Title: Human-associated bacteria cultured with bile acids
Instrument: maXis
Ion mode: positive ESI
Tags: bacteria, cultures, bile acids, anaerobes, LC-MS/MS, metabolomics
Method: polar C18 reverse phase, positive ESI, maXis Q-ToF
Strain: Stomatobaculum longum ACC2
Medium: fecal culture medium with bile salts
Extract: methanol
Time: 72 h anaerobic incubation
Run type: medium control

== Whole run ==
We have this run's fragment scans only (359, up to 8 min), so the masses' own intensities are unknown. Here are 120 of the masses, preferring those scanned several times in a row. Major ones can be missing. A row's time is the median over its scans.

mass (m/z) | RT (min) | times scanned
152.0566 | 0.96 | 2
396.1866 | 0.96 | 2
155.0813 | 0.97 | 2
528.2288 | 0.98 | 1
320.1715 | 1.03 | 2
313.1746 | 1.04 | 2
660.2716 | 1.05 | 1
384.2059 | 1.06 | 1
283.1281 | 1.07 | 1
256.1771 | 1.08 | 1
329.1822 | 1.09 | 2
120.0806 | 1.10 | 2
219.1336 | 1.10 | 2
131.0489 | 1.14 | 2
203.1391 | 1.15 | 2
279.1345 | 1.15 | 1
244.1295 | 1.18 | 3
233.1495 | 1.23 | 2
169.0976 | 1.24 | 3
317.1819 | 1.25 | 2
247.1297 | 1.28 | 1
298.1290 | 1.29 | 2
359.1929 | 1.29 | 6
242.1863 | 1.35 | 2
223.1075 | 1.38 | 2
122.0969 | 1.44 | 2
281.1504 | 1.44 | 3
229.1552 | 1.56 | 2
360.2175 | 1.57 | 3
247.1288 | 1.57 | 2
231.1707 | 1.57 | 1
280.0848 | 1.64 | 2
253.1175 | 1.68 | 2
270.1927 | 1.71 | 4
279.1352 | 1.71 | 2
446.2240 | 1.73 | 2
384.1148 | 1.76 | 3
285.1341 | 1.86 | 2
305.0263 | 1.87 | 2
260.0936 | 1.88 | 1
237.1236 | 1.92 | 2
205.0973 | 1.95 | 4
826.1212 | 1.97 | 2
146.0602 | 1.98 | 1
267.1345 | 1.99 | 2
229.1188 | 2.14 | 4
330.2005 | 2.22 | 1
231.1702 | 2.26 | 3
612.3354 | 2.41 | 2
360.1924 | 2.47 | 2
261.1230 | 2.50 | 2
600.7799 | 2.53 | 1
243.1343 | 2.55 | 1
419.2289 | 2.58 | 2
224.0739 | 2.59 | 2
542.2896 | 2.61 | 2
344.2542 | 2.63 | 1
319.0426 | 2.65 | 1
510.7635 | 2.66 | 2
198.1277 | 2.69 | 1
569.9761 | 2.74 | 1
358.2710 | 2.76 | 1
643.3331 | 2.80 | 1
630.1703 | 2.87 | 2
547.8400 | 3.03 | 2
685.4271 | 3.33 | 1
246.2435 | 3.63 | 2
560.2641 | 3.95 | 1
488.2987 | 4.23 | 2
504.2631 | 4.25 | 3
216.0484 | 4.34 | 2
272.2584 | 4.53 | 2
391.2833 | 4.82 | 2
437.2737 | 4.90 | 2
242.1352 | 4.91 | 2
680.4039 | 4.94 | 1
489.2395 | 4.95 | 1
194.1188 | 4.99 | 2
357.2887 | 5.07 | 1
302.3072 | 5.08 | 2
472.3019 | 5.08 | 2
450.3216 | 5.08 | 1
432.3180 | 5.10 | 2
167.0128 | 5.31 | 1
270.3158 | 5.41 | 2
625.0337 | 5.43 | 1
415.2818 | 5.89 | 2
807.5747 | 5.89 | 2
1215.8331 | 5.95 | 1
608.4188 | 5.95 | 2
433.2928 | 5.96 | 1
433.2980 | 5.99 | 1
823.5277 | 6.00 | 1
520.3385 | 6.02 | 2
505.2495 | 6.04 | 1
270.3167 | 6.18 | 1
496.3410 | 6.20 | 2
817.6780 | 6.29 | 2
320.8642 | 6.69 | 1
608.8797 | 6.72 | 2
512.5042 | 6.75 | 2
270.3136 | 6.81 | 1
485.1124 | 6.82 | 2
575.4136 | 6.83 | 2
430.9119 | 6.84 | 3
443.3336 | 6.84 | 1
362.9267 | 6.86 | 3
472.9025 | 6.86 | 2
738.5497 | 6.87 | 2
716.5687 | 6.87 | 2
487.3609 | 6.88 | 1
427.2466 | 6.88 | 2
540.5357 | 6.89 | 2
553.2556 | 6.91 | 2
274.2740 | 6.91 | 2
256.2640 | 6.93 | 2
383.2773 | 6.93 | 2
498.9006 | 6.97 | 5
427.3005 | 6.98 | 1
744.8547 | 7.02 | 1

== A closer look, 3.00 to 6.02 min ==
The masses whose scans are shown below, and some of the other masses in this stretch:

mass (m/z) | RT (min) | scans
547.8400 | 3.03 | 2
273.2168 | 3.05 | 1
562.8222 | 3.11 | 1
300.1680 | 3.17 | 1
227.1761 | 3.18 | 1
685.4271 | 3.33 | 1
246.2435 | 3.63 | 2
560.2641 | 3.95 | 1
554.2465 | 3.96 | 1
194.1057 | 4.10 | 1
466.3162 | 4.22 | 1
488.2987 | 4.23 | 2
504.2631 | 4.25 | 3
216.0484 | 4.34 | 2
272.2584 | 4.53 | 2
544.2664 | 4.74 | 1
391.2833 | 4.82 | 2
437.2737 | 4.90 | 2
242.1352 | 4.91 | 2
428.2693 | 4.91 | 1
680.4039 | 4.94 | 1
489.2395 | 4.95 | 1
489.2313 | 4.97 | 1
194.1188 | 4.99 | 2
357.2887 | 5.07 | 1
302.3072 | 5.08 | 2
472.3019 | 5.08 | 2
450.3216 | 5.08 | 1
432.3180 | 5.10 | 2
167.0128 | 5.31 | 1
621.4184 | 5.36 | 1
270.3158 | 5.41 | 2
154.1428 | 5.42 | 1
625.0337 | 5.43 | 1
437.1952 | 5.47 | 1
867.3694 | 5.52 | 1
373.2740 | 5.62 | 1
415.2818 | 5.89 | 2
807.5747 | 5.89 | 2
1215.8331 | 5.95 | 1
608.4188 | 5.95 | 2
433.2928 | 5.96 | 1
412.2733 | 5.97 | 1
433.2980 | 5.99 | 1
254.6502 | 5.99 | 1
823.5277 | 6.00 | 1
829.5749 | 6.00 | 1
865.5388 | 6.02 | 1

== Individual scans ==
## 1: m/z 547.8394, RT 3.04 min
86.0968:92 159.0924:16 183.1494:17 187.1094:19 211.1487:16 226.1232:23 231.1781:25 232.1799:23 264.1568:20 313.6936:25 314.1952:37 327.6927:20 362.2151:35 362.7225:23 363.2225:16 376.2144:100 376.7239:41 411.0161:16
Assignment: By mass alone: 86.0968 C5H12N+. Often a marker: 86.0968 (leucine or isoleucine immonium); isomers are possible.

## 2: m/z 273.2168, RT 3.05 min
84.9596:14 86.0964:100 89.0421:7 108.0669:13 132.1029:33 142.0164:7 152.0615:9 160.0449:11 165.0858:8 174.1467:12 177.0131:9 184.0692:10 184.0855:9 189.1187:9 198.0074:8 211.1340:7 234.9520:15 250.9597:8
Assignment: Best ion formula, uncertain: C14H29N2O3+. Confidence 0.53. Class: Carboxylic acids and derivatives.
Peaks: m/z 132.1029 C6H14NO2+; m/z 86.0964 C5H12N+

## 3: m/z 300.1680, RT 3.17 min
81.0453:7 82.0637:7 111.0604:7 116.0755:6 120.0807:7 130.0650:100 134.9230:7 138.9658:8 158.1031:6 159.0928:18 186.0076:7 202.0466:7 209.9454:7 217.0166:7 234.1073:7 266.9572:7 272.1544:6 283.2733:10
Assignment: By mass alone: 130.0650 C9H8N+, 120.0807 C8H10N+, 81.0453 C4H5N2+. Often a marker: 130.0650 (indole methylene); isomers are possible.

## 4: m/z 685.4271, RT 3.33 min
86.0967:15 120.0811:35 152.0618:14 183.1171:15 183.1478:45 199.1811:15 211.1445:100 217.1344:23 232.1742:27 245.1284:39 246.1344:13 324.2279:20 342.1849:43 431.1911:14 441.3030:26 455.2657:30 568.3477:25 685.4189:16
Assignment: Best ion formula, uncertain: C36H57N6O7+. Confidence 0.58.
Peaks: m/z 568.3477 C31H46N5O5+; m/z 455.2657 C25H35N4O4+; m/z 441.3030 C17H41N6O7+; m/z 431.1911 C21H27N4O6+; m/z 342.1849 C24H24NO+; m/z 324.2279 C17H30N3O3+; m/z 245.1284 C14H17N2O2+; m/z 217.1344 C13H17N2O+; m/z 211.1445 C11H19N2O2+; m/z 199.1811 C11H23N2O+; m/z 183.1171 C14H15+; m/z 152.0618 C12H8+•; m/z 120.0811 C8H10N+; m/z 86.0967 C5H12N+
Structure candidates for C36H56N6O7 [M+H]+, most likely first: CCC(C)C(NC(=O)C(NC(=O)C1CCCN1C(=O)C(Cc1ccccc1)NC(=O)C1CCCN1)C(C)CC)C(=O)NC(C(=O)O)C(C)C, p=0.22; CCC(C)C(N)C(=O)N1CCCC1C(=O)NC(Cc1ccccc1)C(=O)N1CCCC1C(=O)NC(CC(C)C)C(=O)NC(C(=O)O)C(C)C (in silico), p=0.04; none of these, p=0.74

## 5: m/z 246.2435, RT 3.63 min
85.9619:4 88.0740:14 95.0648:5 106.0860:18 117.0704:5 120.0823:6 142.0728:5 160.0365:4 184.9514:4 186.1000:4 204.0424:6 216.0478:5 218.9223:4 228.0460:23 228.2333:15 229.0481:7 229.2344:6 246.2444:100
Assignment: Best ion formula, uncertain: C14H32NO2+.

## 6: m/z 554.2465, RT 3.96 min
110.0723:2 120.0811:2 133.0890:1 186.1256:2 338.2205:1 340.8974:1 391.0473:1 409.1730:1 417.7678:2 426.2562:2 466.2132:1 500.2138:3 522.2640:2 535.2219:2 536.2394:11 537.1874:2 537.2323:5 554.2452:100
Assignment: Mass differences fit 3 H2O to 500.2138. By mass alone: 120.0811 C8H10N+. Often a marker: 120.0811 (phenylalanine immonium); isomers are possible.

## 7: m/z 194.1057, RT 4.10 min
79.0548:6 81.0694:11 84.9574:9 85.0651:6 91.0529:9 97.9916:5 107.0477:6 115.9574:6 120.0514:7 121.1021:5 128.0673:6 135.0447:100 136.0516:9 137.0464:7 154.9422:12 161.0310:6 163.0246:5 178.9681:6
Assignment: By mass alone: 121.1021 C9H13+, 85.0651 C5H9O+.

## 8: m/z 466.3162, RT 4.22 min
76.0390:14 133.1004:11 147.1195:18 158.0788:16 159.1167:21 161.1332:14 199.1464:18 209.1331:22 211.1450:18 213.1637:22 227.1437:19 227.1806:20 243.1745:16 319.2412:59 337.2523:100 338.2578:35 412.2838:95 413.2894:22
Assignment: [M+H]+ of C26H43NO6. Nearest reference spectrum glycocholic acid, CC(CCC(O)=NCC(=O)O)C1CCC2C3C(O)CC4CC(O)CCC4(C)C3CC(O)C12C; the fit is partial, so an isomer is as likely.
Peaks: m/z 412.2838 C26H38NO3+ (3 H2O lost); m/z 337.2523 C24H33O+; m/z 319.2412 C24H31+; m/z 243.1745 C17H23O+; m/z 227.1806 C17H23+; m/z 227.1437 C16H19O+; m/z 213.1637 C16H21+; m/z 209.1331 C16H17+; m/z 161.1332 C12H17+; m/z 159.1167 C12H15+; m/z 133.1004 C10H13+; m/z 76.0390 C2H6NO2+

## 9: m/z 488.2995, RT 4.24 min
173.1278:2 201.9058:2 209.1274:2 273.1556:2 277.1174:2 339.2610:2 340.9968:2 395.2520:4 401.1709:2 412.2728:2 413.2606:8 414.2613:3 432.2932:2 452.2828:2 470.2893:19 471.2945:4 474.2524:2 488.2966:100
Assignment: Elutes with scan 8, and the two masses fit one molecule, C26H43NO6, as [M+H]+ there and [M+Na]+ here. Tentatively glycocholic acid, CC(CCC(=O)NCC(=O)O)C1CCC2C3C(O)CC4CC(O)CCC4(C)C3CC(O)C12C or a related isomer (C26H43NO6, [M+Na]+). Confidence 0.58. Class: Steroids and steroid derivatives.
Peaks: m/z 488.2966 precursor; m/z 470.2893 C26H41NNaO5+ (H2O lost)

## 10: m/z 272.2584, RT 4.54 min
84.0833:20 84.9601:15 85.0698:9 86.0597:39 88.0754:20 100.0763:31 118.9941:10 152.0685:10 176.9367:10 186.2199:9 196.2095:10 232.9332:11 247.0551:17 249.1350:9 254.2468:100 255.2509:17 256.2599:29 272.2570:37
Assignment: C16H34NO2+; most likely C16H33NO2 as [M+H]+. No structure assigned. Confidence 0.79.
Peaks: m/z 272.2570 precursor; m/z 254.2468 C16H32NO+ (H2O lost); m/z 100.0763 C5H10NO+; m/z 88.0754 C4H10NO+; m/z 86.0597 C4H8NO+

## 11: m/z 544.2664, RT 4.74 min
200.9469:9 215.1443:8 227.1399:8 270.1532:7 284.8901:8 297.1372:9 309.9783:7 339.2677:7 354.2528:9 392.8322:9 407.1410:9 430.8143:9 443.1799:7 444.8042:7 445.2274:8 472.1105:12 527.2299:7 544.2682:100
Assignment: Best ion formula, uncertain: C31H39NNaO6+. This scan alone may not settle the call.

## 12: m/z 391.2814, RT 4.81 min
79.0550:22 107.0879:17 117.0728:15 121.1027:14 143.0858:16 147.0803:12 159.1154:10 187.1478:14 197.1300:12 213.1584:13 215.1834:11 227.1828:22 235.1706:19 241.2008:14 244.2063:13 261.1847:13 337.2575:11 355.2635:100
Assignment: By mass alone: 143.0858 C11H11+, 79.0550 C6H7+.

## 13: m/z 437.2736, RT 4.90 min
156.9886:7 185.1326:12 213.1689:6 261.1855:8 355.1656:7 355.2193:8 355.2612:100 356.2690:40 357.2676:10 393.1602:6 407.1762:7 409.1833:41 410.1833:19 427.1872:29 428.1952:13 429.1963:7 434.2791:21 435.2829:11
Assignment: Best ion formula, uncertain: C25H41O4S+. This scan alone may not settle the call. Confidence 0.73.
Peaks: m/z 356.2690 C24H36O2+•; m/z 355.2612 C24H35O2+; m/z 261.1855 C17H25O2+; m/z 185.1326 C14H17+

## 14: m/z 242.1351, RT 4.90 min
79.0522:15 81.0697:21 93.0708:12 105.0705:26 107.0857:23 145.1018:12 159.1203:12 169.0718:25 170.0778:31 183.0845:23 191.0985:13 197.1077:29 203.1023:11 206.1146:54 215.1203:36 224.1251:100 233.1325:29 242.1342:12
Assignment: Mass differences fit H2O to 224.1251, 2 H2O to 206.1146. By mass alone: 93.0708 C7H9+.

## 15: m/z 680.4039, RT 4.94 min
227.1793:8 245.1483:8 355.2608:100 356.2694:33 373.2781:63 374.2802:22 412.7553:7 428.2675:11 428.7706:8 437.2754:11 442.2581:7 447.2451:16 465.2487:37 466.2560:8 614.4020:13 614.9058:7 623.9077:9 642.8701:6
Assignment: Best ion formula, uncertain: C36H58NO11+. This scan alone may not settle the call. Confidence 0.69.
Peaks: m/z 465.2487 C25H37O8+; m/z 447.2451 C21H37NO9+•; m/z 442.2581 C26H36NO5+; m/z 437.2754 C21H41O9+; m/z 373.2781 C27H35N+•; m/z 356.2694 C24H36O2+•; m/z 227.1793 C17H23+

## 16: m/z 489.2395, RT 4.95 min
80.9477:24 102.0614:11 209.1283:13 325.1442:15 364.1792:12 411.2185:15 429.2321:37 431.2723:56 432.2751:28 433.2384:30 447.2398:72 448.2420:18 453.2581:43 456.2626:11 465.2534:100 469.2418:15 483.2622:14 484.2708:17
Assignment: No annotation.

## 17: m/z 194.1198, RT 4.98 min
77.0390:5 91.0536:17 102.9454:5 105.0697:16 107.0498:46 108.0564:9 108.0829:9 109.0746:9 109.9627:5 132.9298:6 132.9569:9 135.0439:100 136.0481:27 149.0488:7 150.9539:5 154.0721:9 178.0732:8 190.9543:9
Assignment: By mass alone: 107.0498 C7H7O+, 77.0390 C6H5+.

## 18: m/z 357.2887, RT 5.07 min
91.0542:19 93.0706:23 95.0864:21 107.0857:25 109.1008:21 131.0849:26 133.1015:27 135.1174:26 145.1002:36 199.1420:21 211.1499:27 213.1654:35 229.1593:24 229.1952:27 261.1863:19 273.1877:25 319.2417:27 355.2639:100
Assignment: By mass alone: 145.1002 C11H13+, 135.1174 C10H15+, 133.1015 C10H13+, 131.0849 C10H11+, 109.1008 C8H13+, 107.0857 C8H11+, 95.0864 C7H11+, 93.0706 C7H9+, 91.0542 C7H7+. Often a marker: 91.0542 (benzyl or tropylium); isomers are possible.

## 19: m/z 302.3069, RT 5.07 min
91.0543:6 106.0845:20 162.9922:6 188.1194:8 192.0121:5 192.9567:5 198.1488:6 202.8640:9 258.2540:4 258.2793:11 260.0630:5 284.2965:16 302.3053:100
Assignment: Ion formula C18H40NO2+; adduct and structure open. This scan alone may not settle the call.

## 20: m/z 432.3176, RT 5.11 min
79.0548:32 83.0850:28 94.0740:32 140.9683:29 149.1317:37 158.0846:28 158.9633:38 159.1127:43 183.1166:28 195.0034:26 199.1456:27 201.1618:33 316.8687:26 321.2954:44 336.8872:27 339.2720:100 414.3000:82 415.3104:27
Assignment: By mass alone: 149.1317 C11H17+, 83.0850 C6H11+, 79.0548 C6H7+.

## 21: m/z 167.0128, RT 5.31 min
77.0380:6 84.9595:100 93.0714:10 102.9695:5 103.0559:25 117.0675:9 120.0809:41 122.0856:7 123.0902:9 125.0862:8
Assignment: Likely inorganic or metal-containing ion. This scan alone may not settle the call. Confidence 0.69.

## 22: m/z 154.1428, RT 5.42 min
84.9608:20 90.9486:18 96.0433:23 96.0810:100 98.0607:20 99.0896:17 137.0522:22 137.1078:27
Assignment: Not annotated.

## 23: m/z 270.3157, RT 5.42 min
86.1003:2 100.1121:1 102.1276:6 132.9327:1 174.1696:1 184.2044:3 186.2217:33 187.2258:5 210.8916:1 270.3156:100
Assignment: Ion formula C18H40N+; adduct and structure open. This scan alone may not settle the call. Confidence 0.93.
Peaks: m/z 270.3156 precursor; m/z 186.2217 C12H28N+ (C6H12 lost); m/z 102.1276 C6H16N+

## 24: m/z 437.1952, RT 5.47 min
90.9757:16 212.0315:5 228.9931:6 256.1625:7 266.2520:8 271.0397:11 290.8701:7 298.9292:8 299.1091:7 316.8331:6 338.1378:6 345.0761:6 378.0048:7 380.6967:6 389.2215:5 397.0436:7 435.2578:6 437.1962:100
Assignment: Best ion formula, uncertain: C24H30NaO6+. This scan alone may not settle the call.

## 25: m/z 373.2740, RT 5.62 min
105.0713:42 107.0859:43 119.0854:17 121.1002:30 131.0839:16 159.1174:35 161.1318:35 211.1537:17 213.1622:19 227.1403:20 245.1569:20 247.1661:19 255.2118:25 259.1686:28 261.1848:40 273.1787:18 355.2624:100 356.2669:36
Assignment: Ion formula C24H37O3+; adduct and structure open.

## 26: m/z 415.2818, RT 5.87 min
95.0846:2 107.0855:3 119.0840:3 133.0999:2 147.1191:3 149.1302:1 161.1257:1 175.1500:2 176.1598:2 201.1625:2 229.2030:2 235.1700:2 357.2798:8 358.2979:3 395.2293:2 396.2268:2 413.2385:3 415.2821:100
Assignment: Tentatively Hyodeoxycholic acid, CC(CCC(=O)O)C1CCC2C3CC(O)C4CC(O)CCC4(C)C3CCC12C or a related isomer (C24H40O4, [M+Na]+).

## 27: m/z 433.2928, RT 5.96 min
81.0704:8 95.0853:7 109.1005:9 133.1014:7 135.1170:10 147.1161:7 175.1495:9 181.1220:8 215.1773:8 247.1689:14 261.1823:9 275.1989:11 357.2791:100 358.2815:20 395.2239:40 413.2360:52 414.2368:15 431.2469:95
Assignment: Ion formula C24H42NaO5+; adduct and structure open. This ion alone may not settle the call. Much of the strong signal is not assigned to this ion.

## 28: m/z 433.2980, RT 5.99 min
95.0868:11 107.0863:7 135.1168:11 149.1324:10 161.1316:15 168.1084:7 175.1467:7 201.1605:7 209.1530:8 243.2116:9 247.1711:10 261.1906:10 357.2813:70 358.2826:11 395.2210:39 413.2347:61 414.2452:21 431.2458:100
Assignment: Best ion formula, uncertain: C26H41O5+. This scan alone may not settle the call. Much of the strong signal is not assigned to this ion.

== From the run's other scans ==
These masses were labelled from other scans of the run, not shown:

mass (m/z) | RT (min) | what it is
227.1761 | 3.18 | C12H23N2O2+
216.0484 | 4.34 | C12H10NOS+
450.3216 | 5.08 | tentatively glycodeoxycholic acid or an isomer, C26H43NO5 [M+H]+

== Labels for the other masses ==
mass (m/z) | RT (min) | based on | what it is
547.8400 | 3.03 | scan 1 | unlabelled
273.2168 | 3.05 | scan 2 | tentatively C14H29N2O3+
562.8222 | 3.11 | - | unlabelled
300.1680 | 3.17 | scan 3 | unlabelled
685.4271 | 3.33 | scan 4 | tentatively C36H57N6O7+
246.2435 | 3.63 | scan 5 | tentatively C14H32NO2+
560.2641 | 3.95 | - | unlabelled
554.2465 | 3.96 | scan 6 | unlabelled
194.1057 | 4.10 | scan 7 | unlabelled
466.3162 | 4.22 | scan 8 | tentatively glycocholic acid or an isomer, C26H43NO6 [M+H]+
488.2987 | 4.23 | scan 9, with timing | probably [M+Na]+ of the molecule that gives 466.3162 (tentatively glycocholic acid or an isomer)
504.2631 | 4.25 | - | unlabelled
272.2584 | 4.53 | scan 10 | probably C16H33NO2 [M+H]+
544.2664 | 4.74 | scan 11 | tentatively C31H39NNaO6+
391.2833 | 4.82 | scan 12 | unlabelled
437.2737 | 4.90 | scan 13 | tentatively C25H41O4S+
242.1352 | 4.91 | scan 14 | unlabelled
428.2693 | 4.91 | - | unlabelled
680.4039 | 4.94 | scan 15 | tentatively C36H58NO11+
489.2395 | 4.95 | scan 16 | unlabelled
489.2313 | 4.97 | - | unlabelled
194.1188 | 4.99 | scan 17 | unlabelled
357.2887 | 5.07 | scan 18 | unlabelled
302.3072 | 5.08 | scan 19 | probably C18H40NO2+
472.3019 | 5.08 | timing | probably [M+Na]+ of the molecule that gives 450.3216 (tentatively glycodeoxycholic acid or an isomer)
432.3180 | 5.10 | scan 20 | unlabelled
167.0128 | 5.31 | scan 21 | probably an inorganic or metal-containing ion
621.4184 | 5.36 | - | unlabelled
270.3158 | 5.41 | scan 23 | probably C18H40N+
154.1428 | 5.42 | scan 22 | unlabelled
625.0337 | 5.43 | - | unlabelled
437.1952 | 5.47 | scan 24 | tentatively C24H30NaO6+
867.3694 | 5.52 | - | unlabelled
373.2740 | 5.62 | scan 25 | probably C24H37O3+
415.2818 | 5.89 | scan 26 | tentatively Hyodeoxycholic acid or an isomer, C24H40O4 [M+Na]+
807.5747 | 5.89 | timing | probably [2M+Na]+ of the molecule that gives 415.2818 (tentatively Hyodeoxycholic acid or an isomer)
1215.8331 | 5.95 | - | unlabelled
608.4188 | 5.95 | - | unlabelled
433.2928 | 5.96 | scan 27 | probably C24H42NaO5+ (the spectrum may be mixed)
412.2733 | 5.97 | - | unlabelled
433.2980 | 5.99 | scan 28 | tentatively C26H41O5+ (the spectrum may be mixed)
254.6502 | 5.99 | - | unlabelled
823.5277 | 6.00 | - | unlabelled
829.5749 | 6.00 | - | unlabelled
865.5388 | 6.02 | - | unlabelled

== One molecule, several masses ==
- At 4.22 min, 2 masses probably come from one molecule, tentatively glycocholic acid or an isomer (C26H43NO6): 466.3162 [M+H]+ and 488.2987 [M+Na]+.
- At 5.08 min, 2 masses probably come from one molecule, tentatively glycodeoxycholic acid or an isomer (C26H43NO5): 450.3216 [M+H]+ and 472.3019 [M+Na]+.
- At 5.89 min, 2 masses probably come from one molecule, tentatively Hyodeoxycholic acid or an isomer (C24H40O4): 415.2818 [M+Na]+ and 807.5747 [2M+Na]+.